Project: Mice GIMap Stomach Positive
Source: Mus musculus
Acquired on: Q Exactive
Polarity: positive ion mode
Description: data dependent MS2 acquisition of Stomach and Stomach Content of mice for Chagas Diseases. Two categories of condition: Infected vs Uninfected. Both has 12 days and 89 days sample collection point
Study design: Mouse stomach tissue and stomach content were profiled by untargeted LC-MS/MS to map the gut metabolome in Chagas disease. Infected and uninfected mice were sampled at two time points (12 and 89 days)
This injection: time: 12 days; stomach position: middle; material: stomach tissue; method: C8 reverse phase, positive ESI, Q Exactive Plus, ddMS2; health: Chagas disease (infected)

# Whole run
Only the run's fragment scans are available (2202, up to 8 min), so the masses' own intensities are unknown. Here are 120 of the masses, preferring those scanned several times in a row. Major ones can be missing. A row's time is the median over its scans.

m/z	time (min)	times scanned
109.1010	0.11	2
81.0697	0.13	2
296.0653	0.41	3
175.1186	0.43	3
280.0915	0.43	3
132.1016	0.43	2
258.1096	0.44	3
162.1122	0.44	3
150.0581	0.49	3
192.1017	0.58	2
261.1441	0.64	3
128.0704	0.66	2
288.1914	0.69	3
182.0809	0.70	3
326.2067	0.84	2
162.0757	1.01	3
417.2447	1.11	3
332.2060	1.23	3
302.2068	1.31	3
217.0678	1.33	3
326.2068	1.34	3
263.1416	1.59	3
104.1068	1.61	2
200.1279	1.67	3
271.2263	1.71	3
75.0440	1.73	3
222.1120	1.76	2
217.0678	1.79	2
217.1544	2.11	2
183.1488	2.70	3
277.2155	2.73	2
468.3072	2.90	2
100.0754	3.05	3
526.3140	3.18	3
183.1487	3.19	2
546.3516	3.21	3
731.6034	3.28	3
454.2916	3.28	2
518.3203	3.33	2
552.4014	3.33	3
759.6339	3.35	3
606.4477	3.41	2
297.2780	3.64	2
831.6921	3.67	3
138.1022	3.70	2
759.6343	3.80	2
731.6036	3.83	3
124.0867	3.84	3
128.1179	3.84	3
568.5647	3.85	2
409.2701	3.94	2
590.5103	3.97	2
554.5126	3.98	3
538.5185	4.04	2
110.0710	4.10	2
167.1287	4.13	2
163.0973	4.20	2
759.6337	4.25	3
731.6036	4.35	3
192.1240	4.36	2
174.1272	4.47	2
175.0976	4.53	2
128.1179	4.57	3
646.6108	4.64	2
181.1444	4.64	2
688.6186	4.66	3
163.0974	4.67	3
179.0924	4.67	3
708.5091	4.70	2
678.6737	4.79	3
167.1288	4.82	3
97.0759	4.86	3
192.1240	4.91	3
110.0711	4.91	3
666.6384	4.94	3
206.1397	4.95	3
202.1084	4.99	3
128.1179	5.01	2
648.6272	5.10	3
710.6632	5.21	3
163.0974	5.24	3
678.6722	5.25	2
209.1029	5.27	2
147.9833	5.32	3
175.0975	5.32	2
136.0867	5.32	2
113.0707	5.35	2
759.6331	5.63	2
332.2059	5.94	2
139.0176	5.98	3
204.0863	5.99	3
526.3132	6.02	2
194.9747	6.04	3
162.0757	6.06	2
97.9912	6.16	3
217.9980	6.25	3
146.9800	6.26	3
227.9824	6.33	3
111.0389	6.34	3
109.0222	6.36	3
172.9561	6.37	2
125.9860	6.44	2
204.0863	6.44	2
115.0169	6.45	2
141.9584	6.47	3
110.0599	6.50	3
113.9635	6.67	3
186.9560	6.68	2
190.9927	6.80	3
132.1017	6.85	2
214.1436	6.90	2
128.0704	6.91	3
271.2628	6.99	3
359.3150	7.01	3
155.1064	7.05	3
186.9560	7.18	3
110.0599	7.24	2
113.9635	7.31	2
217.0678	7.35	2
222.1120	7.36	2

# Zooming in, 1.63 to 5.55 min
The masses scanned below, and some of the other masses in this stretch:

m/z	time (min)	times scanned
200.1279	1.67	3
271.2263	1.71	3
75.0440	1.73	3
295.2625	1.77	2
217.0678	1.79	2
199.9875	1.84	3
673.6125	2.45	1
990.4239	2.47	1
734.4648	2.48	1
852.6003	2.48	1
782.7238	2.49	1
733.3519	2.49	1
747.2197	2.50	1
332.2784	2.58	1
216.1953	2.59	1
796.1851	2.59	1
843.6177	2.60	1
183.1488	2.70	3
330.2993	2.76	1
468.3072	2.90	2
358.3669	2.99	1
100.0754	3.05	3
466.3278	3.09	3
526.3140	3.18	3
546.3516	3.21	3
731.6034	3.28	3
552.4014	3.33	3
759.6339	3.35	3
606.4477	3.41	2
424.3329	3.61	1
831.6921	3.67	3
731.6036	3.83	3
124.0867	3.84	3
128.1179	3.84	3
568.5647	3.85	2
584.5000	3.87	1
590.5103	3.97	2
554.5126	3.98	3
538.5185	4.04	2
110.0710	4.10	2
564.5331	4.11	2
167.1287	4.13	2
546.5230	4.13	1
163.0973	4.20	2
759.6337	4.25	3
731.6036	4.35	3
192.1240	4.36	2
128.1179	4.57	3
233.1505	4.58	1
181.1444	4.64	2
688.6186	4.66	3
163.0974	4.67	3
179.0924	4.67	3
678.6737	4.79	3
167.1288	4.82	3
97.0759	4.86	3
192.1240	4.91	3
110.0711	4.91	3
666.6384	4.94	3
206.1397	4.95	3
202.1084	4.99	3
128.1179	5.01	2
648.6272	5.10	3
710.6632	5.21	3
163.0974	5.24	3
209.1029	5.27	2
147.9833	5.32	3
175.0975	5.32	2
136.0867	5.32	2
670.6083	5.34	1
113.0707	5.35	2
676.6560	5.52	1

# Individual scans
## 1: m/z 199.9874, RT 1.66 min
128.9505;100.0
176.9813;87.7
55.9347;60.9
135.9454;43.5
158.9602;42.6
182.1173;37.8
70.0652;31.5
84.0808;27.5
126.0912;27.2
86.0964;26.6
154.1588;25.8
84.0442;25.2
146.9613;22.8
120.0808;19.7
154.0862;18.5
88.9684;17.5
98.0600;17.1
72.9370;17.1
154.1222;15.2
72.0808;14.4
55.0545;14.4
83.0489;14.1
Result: Reads as iron adduct ion (FeC5H8N2O3+).

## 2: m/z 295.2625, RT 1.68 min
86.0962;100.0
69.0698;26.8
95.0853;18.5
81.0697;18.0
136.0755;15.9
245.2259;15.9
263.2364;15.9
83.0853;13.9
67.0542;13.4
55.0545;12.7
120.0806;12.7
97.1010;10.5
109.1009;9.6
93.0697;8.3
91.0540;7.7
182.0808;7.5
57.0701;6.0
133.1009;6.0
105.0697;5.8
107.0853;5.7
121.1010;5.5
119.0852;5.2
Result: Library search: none. Formula: undetermined. Precursor loses CH4O to 263.2364. Low-mass fragments fit 121.1010 C9H13+, 109.1009 C8H13+, 107.0853 C8H11+, 97.1010 C7H13+, 95.0853 C7H11+, 93.0697 C7H9+, 91.0540 C7H7+, 86.0962 C5H12N+, 83.0853 C6H11+, 81.0697 C6H9+, 69.0698 C5H9+, 67.0542 C5H7+, 57.0701 C4H9+, 55.0545 C4H7+.

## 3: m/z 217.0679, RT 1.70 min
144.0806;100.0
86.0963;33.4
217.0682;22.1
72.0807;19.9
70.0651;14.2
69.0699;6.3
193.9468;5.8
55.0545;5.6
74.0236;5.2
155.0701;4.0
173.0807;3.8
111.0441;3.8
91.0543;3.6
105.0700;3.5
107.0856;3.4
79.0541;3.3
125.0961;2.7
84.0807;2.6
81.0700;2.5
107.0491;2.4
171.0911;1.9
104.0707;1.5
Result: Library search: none. Formula: undetermined. Low-mass fragments fit 144.0806 C10H10N+, 74.0236 C2H4NO2+, 70.0651 C4H8N+, 55.0545 C4H7+.

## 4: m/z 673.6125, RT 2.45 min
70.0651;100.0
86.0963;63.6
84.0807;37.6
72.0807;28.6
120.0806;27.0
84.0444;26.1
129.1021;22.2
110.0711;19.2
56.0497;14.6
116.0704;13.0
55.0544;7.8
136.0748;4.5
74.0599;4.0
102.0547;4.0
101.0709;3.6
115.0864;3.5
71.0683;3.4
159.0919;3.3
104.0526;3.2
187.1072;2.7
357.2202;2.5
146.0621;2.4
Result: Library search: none. Formula: undetermined. Low-mass fragments fit 129.1021 C6H13N2O+, 120.0806 C8H10N+, 116.0704 C5H10NO2+, 110.0711 C5H8N3+, 86.0963 C5H12N+, 84.0807 C5H10N+, 84.0444 C4H6NO+, 72.0807 C4H10N+, 70.0651 C4H8N+, 56.0497 C3H6N+, 55.0544 C4H7+.

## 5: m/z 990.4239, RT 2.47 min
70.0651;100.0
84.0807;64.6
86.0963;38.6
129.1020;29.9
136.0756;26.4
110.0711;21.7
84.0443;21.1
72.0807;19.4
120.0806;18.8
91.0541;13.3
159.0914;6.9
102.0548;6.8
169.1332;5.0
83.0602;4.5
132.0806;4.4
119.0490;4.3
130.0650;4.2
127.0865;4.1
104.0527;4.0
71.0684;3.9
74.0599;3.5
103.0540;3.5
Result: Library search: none. Formula: undetermined. Low-mass fragments fit 169.1332 C9H17N2O+, 159.0914 C10H11N2+, 136.0756 C8H10NO+, 129.1020 C6H13N2O+, 120.0806 C8H10N+, 110.0711 C5H8N3+, 102.0548 C4H8NO2+, 91.0541 C7H7+, 86.0963 C5H12N+, 84.0807 C5H10N+, 84.0443 C4H6NO+, 72.0807 C4H10N+, 70.0651 C4H8N+.

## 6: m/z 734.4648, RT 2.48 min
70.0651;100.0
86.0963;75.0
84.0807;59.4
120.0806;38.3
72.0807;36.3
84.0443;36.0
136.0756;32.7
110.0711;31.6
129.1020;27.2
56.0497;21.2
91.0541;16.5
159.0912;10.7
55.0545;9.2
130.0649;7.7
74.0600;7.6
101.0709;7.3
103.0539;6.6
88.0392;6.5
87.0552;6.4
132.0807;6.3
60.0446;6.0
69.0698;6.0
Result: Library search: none. Formula: undetermined. Low-mass fragments fit 159.0912 C10H11N2+, 136.0756 C8H10NO+, 132.0807 C9H10N+, 130.0649 C9H8N+, 129.1020 C6H13N2O+, 120.0806 C8H10N+, 110.0711 C5H8N3+, 103.0539 C8H7+, 101.0709 C4H9N2O+, 91.0541 C7H7+, 88.0392 C3H6NO2+, 87.0552 C3H7N2O+, 86.0963 C5H12N+, 84.0807 C5H10N+, 84.0443 C4H6NO+, 74.0600 C3H8NO+, 72.0807 C4H10N+, 70.0651 C4H8N+, 69.0698 C5H9+, 60.0446 C2H6NO+, 56.0497 C3H6N+, 55.0545 C4H7+.

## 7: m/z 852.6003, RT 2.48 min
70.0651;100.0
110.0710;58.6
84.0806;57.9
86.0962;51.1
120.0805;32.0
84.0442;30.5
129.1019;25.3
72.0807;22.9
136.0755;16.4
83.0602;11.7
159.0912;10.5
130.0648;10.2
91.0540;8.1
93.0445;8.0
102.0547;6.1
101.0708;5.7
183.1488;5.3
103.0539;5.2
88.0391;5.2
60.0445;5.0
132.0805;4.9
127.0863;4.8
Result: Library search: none. Formula: undetermined. Low-mass fragments fit 159.0912 C10H11N2+, 136.0755 C8H10NO+, 130.0648 C9H8N+, 129.1019 C6H13N2O+, 120.0805 C8H10N+, 110.0710 C5H8N3+, 103.0539 C8H7+, 102.0547 C4H8NO2+, 101.0708 C4H9N2O+, 93.0445 C5H5N2+, 91.0540 C7H7+, 88.0391 C3H6NO2+, 86.0962 C5H12N+, 84.0806 C5H10N+, 84.0442 C4H6NO+, 83.0602 C4H7N2+, 72.0807 C4H10N+, 70.0651 C4H8N+.

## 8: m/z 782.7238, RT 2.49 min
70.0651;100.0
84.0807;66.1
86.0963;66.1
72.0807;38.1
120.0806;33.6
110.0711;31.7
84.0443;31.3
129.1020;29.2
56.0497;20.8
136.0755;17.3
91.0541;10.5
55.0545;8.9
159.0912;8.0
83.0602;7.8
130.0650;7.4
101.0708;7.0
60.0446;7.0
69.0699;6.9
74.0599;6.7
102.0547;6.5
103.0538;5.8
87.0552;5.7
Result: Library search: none. Formula: undetermined. Low-mass fragments fit 159.0912 C10H11N2+, 136.0755 C8H10NO+, 130.0650 C9H8N+, 129.1020 C6H13N2O+, 120.0806 C8H10N+, 110.0711 C5H8N3+, 103.0538 C8H7+, 102.0547 C4H8NO2+, 101.0708 C4H9N2O+, 91.0541 C7H7+, 87.0552 C3H7N2O+, 86.0963 C5H12N+, 84.0807 C5H10N+, 84.0443 C4H6NO+, 83.0602 C4H7N2+, 74.0599 C3H8NO+, 72.0807 C4H10N+, 70.0651 C4H8N+, 69.0699 C5H9+, 60.0446 C2H6NO+, 56.0497 C3H6N+, 55.0545 C4H7+.

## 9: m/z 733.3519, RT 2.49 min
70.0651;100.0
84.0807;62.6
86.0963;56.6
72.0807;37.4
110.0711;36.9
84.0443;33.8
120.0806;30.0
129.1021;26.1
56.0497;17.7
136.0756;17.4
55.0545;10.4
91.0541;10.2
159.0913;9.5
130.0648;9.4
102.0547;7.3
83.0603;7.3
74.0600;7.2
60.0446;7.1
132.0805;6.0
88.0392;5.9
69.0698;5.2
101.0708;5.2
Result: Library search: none. Ranked ion formulas (unconfirmed): C37H53N2O13+ 0.21. Low-mass fragments fit 159.0913 C10H11N2+, 136.0756 C8H10NO+, 132.0805 C9H10N+, 130.0648 C9H8N+, 129.1021 C6H13N2O+, 120.0806 C8H10N+, 110.0711 C5H8N3+, 102.0547 C4H8NO2+, 101.0708 C4H9N2O+, 91.0541 C7H7+, 88.0392 C3H6NO2+, 86.0963 C5H12N+, 84.0807 C5H10N+, 84.0443 C4H6NO+, 83.0603 C4H7N2+, 74.0600 C3H8NO+, 72.0807 C4H10N+, 70.0651 C4H8N+, 69.0698 C5H9+, 60.0446 C2H6NO+, 56.0497 C3H6N+, 55.0545 C4H7+.

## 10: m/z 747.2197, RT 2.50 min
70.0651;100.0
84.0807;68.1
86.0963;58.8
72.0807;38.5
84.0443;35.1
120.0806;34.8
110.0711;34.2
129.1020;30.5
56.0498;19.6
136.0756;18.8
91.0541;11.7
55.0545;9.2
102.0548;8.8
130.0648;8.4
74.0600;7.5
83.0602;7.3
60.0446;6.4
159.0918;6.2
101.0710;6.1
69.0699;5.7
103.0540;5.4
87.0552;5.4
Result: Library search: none. Ranked ion formulas (unconfirmed): C29H39N4O19+ 0.13. Low-mass fragments fit 159.0918 C10H11N2+, 136.0756 C8H10NO+, 130.0648 C9H8N+, 129.1020 C6H13N2O+, 120.0806 C8H10N+, 110.0711 C5H8N3+, 103.0540 C8H7+, 102.0548 C4H8NO2+, 101.0710 C4H9N2O+, 91.0541 C7H7+, 87.0552 C3H7N2O+, 86.0963 C5H12N+, 84.0807 C5H10N+, 84.0443 C4H6NO+, 83.0602 C4H7N2+, 74.0600 C3H8NO+, 72.0807 C4H10N+, 70.0651 C4H8N+, 69.0699 C5H9+, 60.0446 C2H6NO+, 56.0498 C3H6N+, 55.0545 C4H7+.

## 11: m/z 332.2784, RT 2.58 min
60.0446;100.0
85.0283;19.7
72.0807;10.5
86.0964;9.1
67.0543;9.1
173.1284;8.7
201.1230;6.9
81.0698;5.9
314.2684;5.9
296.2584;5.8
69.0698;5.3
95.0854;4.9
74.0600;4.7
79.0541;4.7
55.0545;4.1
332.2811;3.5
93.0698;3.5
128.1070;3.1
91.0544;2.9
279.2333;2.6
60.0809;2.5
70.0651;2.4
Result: C18H38NO4+; most likely C18H37NO4 as [M+H]+. No structure assigned.
Annotated peaks:
  55.0545 = C4H7+
  60.0446 = C2H6NO+
  67.0543 = C5H7+
  69.0698 = C5H9+
  72.0807 = C4H10N+
  74.0600 = C3H8NO+
  79.0541 = C6H7+
  81.0698 = C6H9+
  85.0283 = C4H5O2+
  86.0964 = C5H12N+
  95.0854 = C7H11+
  296.2584 = C18H34NO2+
  314.2684 = C18H36NO3+
  332.2811 = precursor

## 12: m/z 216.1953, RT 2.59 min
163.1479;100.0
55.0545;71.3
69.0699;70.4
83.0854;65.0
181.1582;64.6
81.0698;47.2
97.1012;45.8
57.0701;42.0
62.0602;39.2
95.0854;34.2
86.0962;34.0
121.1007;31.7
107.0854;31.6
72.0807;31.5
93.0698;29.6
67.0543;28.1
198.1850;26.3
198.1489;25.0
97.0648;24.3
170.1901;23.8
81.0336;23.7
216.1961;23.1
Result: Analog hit: 12-Hydroxy lauric acid | O=C(O)CCCCCCCCCCCO | [M+H]+ | delta -0.9840 | +HN -O. So [M+H]+ of C12H25NO2. Suggests O replaced by NH (such as acid to amide). Treat the relationship as a lead only.
Annotated peaks:
  55.0545 = C4H7+
  57.0701 = C4H9+
  67.0543 = C5H7+
  69.0699 = C5H9+
  72.0807 = C4H10N+
  81.0698 = C6H9+
  83.0854 = C6H11+
  93.0698 = C7H9+
  95.0854 = C7H11+
  97.0648 = C6H9O+
  97.1012 = C7H13+
  107.0854 = C8H11+
  121.1007 = C9H13+
  163.1479 = C12H19+
  181.1582 = C12H21O+
  198.1850 = C12H24NO+
  216.1961 = precursor

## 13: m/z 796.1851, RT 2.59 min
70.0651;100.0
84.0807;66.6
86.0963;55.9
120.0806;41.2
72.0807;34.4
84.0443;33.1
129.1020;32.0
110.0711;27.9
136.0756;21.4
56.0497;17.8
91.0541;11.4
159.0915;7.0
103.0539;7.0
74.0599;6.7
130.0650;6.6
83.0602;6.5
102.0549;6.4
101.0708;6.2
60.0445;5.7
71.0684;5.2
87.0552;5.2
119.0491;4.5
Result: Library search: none. Formula: undetermined. Low-mass fragments fit 159.0915 C10H11N2+, 136.0756 C8H10NO+, 130.0650 C9H8N+, 129.1020 C6H13N2O+, 120.0806 C8H10N+, 110.0711 C5H8N3+, 103.0539 C8H7+, 102.0549 C4H8NO2+, 101.0708 C4H9N2O+, 91.0541 C7H7+, 87.0552 C3H7N2O+, 86.0963 C5H12N+, 84.0807 C5H10N+, 84.0443 C4H6NO+, 83.0602 C4H7N2+, 74.0599 C3H8NO+, 72.0807 C4H10N+, 70.0651 C4H8N+, 60.0445 C2H6NO+, 56.0497 C3H6N+.

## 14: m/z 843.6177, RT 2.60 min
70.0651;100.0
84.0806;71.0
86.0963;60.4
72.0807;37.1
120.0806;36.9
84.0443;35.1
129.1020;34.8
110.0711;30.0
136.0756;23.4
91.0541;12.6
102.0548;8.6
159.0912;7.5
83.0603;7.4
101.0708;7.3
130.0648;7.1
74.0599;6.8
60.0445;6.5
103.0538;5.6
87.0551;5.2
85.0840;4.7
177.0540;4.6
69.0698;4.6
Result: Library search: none. Formula: undetermined. Low-mass fragments fit 159.0912 C10H11N2+, 136.0756 C8H10NO+, 130.0648 C9H8N+, 129.1020 C6H13N2O+, 120.0806 C8H10N+, 110.0711 C5H8N3+, 103.0538 C8H7+, 102.0548 C4H8NO2+, 101.0708 C4H9N2O+, 91.0541 C7H7+, 87.0551 C3H7N2O+, 86.0963 C5H12N+, 84.0806 C5H10N+, 84.0443 C4H6NO+, 83.0603 C4H7N2+, 74.0599 C3H8NO+, 72.0807 C4H10N+, 70.0651 C4H8N+, 60.0445 C2H6NO+.

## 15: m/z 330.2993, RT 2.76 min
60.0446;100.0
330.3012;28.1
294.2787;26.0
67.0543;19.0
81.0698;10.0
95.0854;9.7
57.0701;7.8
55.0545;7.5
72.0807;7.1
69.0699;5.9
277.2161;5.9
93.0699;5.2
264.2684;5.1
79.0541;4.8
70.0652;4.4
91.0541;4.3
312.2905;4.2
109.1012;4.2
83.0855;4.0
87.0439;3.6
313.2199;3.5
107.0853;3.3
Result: The ion is C19H40NO3+.
Annotated peaks:
  55.0545 = C4H7+
  57.0701 = C4H9+
  60.0446 = C2H6NO+
  67.0543 = C5H7+
  69.0699 = C5H9+
  70.0652 = C4H8N+
  72.0807 = C4H10N+
  79.0541 = C6H7+
  81.0698 = C6H9+
  83.0855 = C6H11+
  91.0541 = C7H7+
  93.0699 = C7H9+
  95.0854 = C7H11+
  109.1012 = C8H13+
  264.2684 = C18H34N+
  294.2787 = C19H36NO+
  330.3012 = precursor

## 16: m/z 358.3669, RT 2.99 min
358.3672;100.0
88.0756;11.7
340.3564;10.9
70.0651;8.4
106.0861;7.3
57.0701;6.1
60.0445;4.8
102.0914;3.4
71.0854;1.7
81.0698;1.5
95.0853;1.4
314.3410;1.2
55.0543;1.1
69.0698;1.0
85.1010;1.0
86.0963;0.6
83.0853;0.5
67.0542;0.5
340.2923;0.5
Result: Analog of Lauryldiethanolamine (CCCCCCCCCCCCN(CCO)CCO); mass difference +84.0939, +C6H12. So [M+H]+ of C22H47NO2. Probably C6H12 more (longer chain); the site is not known. Treat the relationship as a lead only.
Annotated peaks:
  55.0543 = C4H7+
  57.0701 = C4H9+
  60.0445 = C2H6NO+
  69.0698 = C5H9+
  70.0651 = C4H8N+
  71.0854 = C5H11+
  85.1010 = C6H13+
  88.0756 = C4H10NO+
  102.0914 = C5H12NO+
  106.0861 = C4H12NO2+
  314.3410 = C20H44NO+
  340.3564 = C22H46NO+
  358.3672 = precursor

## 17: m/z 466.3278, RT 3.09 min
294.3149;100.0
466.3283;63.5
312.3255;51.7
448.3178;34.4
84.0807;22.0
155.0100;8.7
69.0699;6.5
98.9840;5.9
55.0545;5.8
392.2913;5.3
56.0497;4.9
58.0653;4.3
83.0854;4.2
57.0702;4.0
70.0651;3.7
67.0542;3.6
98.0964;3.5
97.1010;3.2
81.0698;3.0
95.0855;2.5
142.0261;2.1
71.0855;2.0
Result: The ion is C23H49NO6P+. Class: Glycerophospholipids.
Annotated peaks:
  55.0545 = C4H7+
  56.0497 = C3H6N+
  57.0702 = C4H9+
  58.0653 = C3H8N+
  69.0699 = C5H9+
  83.0854 = C6H11+
  84.0807 = C5H10N+
  98.9840 = H4O4P+
  155.0100 = C3H8O5P+
  294.3149 = C20H40N+
  312.3255 = C20H42NO+
  392.2913 = C20H43NO4P+
  448.3178 = C23H47NO5P+
  466.3283 = precursor

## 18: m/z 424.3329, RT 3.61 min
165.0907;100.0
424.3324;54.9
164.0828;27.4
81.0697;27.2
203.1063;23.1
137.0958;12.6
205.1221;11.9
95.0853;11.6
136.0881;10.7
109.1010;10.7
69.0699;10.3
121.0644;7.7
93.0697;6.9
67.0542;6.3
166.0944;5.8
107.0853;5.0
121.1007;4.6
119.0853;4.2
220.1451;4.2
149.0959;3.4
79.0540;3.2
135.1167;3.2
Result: The ion is best explained as C29H44O2+.
Annotated peaks:
  67.0542 = C5H7+
  69.0699 = C5H9+
  81.0697 = C6H9+
  93.0697 = C7H9+
  95.0853 = C7H11+
  107.0853 = C8H11+
  109.1010 = C8H13+
  119.0853 = C9H11+
  121.0644 = C8H9O+
  121.1007 = C9H13+
  136.0881 = C9H12O+•
  137.0958 = C9H13O+
  164.0828 = C10H12O2+•
  165.0907 = C10H13O2+
  203.1063 = C13H15O2+
  205.1221 = C13H17O2+
  424.3324 = precursor

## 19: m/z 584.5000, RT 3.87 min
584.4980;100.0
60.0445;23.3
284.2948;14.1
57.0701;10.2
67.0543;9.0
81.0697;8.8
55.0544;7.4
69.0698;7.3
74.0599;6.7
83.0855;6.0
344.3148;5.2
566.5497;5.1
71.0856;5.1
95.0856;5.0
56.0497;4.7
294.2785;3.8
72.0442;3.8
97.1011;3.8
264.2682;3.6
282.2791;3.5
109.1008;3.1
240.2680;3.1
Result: Lipid Cer 36:3;O2 (C36H67NO3, [M+Na]+); chains and positions are not fixed. This ion alone may not settle the call.
Annotated peaks:
  55.0544 = C4H7+
  56.0497 = C3H6N+
  57.0701 = C4H9+
  60.0445 = C2H6NO+
  67.0543 = C5H7+
  69.0698 = C5H9+
  71.0856 = C5H11+
  72.0442 = C3H6NO+
  74.0599 = C3H8NO+
  81.0697 = C6H9+
  83.0855 = C6H11+
  95.0856 = C7H11+
  97.1011 = C7H13+
  109.1008 = C8H13+
  240.2680 = C16H34N+
  264.2682 = C18H34N+
  282.2791 = C18H36NO+
  284.2948 = C18H38NO+
  294.2785 = C19H36NO+
  344.3148 = C20H42NO3+
  584.4980 = precursor

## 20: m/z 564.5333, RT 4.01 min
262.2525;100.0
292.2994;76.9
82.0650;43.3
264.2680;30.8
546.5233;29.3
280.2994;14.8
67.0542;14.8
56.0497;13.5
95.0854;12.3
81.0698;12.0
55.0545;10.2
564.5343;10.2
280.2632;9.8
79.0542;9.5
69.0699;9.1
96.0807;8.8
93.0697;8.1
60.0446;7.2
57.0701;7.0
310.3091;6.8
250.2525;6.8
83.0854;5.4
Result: Lipid: Cer 36:2;O2 (C36H69NO3, [M+H]+).
Annotated peaks:
  55.0545 = C4H7+
  56.0497 = C3H6N+
  57.0701 = C4H9+
  60.0446 = C2H6NO+
  67.0542 = C5H7+
  69.0699 = C5H9+
  79.0542 = C6H7+
  81.0698 = C6H9+
  82.0650 = C5H8N+
  83.0854 = C6H11+
  93.0697 = C7H9+
  95.0854 = C7H11+
  96.0807 = C6H10N+
  250.2525 = C17H32N+
  262.2525 = C18H32N+
  264.2680 = C18H34N+
  280.2632 = C18H34NO+
  280.2994 = C19H38N+
  292.2994 = C20H38N+
  310.3091 = C20H40NO+
  546.5233 = C36H68NO2+
  564.5343 = precursor

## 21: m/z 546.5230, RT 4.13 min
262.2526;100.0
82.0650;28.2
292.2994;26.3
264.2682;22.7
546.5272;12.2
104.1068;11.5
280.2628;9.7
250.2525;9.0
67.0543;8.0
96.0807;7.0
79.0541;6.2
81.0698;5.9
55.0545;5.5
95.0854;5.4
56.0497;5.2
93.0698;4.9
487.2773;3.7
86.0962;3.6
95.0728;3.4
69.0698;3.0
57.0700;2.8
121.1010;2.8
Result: Elutes with scan 20, and the two masses fit one molecule, C36H69NO3, as [M+H]+ there and [M+H-H2O]+ here. The ion is then C36H68NO2+.
Annotated peaks:
  55.0545 = C4H7+
  56.0497 = C3H6N+
  67.0543 = C5H7+
  79.0541 = C6H7+
  81.0698 = C6H9+
  82.0650 = C5H8N+
  93.0698 = C7H9+
  95.0854 = C7H11+
  96.0807 = C6H10N+
  104.1068 = C5H14NO+
  250.2525 = C17H32N+
  262.2526 = C18H32N+
  264.2682 = C18H34N+
  280.2628 = C18H34NO+
  292.2994 = C20H38N+
  546.5272 = precursor

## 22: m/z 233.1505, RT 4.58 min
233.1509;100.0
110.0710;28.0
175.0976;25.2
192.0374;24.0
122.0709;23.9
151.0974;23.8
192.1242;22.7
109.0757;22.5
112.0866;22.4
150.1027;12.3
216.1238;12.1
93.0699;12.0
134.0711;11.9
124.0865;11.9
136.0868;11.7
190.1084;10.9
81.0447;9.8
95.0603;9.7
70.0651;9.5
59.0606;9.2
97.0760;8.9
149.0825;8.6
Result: The ion is C11H17N6+.
Annotated peaks:
  59.0606 = C2H7N2+
  70.0651 = C4H8N+
  81.0447 = C4H5N2+
  93.0699 = C7H9+
  95.0603 = C5H7N2+
  97.0760 = C5H9N2+
  109.0757 = C6H9N2+
  110.0710 = C5H8N3+
  112.0866 = C5H10N3+
  122.0709 = C6H8N3+
  124.0865 = C6H10N3+
  134.0711 = C7H8N3+
  136.0868 = C7H10N3+
  149.0825 = C7H9N4+
  150.1027 = C8H12N3+
  151.0974 = C7H11N4+
  175.0976 = C9H11N4+
  190.1084 = C9H12N5+
  192.1242 = C9H14N5+
  216.1238 = C11H14N5+
  233.1509 = precursor

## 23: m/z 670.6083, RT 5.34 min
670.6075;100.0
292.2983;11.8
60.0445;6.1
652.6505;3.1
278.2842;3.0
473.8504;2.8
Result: Lipid Cer 42:2;O2 (C42H81NO3, [M+Na]+); chains and positions are not fixed. This ion alone may not settle the call.
Annotated peaks:
  60.0445 = C2H6NO+
  278.2842 = C19H36N+
  292.2983 = C20H38N+
  670.6075 = precursor

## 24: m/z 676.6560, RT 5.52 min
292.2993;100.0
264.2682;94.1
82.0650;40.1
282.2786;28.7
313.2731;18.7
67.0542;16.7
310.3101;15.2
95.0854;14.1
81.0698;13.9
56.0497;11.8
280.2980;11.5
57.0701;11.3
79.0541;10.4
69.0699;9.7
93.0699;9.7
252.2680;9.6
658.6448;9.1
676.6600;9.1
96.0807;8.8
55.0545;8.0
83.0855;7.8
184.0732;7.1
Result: Lipid: Cer 44:2;O2 (C44H85NO3, [M+H]+).
Annotated peaks:
  55.0545 = C4H7+
  56.0497 = C3H6N+
  57.0701 = C4H9+
  67.0542 = C5H7+
  69.0699 = C5H9+
  79.0541 = C6H7+
  81.0698 = C6H9+
  82.0650 = C5H8N+
  83.0855 = C6H11+
  93.0699 = C7H9+
  95.0854 = C7H11+
  96.0807 = C6H10N+
  252.2680 = C17H34N+
  264.2682 = C18H34N+
  282.2786 = C18H36NO+
  292.2993 = C20H38N+
  310.3101 = C20H40NO+
  313.2731 = C19H37O3+
  676.6600 = precursor

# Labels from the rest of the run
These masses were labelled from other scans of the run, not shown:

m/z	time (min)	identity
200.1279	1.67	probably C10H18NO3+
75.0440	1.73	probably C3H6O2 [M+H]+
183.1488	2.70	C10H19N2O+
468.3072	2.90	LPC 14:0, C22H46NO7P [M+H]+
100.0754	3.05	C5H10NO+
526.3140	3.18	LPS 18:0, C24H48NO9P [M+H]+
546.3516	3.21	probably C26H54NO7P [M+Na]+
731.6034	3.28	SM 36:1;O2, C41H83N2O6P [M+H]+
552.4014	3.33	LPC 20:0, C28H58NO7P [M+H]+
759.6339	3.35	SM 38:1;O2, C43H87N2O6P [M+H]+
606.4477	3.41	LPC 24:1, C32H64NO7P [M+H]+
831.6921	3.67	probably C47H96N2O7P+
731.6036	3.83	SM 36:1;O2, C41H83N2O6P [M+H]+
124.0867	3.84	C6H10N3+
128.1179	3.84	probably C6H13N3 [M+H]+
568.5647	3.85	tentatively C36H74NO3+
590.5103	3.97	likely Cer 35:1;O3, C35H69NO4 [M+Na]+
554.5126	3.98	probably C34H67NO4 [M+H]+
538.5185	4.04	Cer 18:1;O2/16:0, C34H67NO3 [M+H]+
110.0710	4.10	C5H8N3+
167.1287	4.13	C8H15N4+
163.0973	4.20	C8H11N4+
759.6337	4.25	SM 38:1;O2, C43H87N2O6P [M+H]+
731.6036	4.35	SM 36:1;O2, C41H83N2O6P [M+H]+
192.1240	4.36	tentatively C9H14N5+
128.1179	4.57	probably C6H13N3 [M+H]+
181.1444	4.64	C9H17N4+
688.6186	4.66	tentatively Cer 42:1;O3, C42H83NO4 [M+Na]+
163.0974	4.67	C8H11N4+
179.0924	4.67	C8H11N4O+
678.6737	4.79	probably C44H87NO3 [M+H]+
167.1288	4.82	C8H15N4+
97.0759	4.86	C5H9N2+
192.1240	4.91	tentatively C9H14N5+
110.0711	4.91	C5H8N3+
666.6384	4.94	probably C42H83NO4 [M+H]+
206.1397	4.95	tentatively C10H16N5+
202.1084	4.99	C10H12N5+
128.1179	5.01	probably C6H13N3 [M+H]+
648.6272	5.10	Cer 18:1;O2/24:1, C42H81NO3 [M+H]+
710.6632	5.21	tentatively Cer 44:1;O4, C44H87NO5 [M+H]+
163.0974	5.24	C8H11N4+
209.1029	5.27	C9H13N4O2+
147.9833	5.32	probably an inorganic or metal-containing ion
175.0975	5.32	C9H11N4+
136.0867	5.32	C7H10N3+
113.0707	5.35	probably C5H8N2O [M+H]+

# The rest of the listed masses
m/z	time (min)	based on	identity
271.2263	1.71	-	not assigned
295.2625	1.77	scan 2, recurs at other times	not assigned (perhaps background, or a peak's tail)
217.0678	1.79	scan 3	not assigned
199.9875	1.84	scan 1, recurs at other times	probably an iron adduct ion (perhaps background, or a peak's tail)
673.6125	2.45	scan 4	not assigned
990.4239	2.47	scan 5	not assigned
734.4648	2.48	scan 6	not assigned
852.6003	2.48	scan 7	not assigned
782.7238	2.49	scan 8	not assigned
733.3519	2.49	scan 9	not assigned
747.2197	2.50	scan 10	not assigned
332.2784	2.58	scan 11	probably C18H37NO4 [M+H]+
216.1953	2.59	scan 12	probably C12H25NO2 [M+H]+
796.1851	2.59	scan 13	not assigned
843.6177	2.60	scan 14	not assigned
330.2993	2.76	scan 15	C19H40NO3+
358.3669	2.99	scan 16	probably C22H47NO2 [M+H]+
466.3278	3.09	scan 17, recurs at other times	C23H49NO6P+ (perhaps background, or a peak's tail)
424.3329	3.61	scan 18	C29H44O2+
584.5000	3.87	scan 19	likely Cer 36:3;O2, C36H67NO3 [M+Na]+
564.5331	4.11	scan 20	Cer 36:2;O2, C36H69NO3 [M+H]+
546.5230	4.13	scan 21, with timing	probably [M+H-H2O]+ of the molecule that gives 564.5331 (Cer 36:2;O2)
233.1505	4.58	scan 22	C11H17N6+
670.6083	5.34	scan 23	likely Cer 42:2;O2, C42H81NO3 [M+Na]+
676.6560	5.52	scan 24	Cer 44:2;O2, C44H85NO3 [M+H]+

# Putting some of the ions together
- At 4.11 min, 2 masses probably come from one molecule, Cer 36:2;O2 (C36H69NO3): 564.5331 [M+H]+ and 546.5230 [M+H-H2O]+.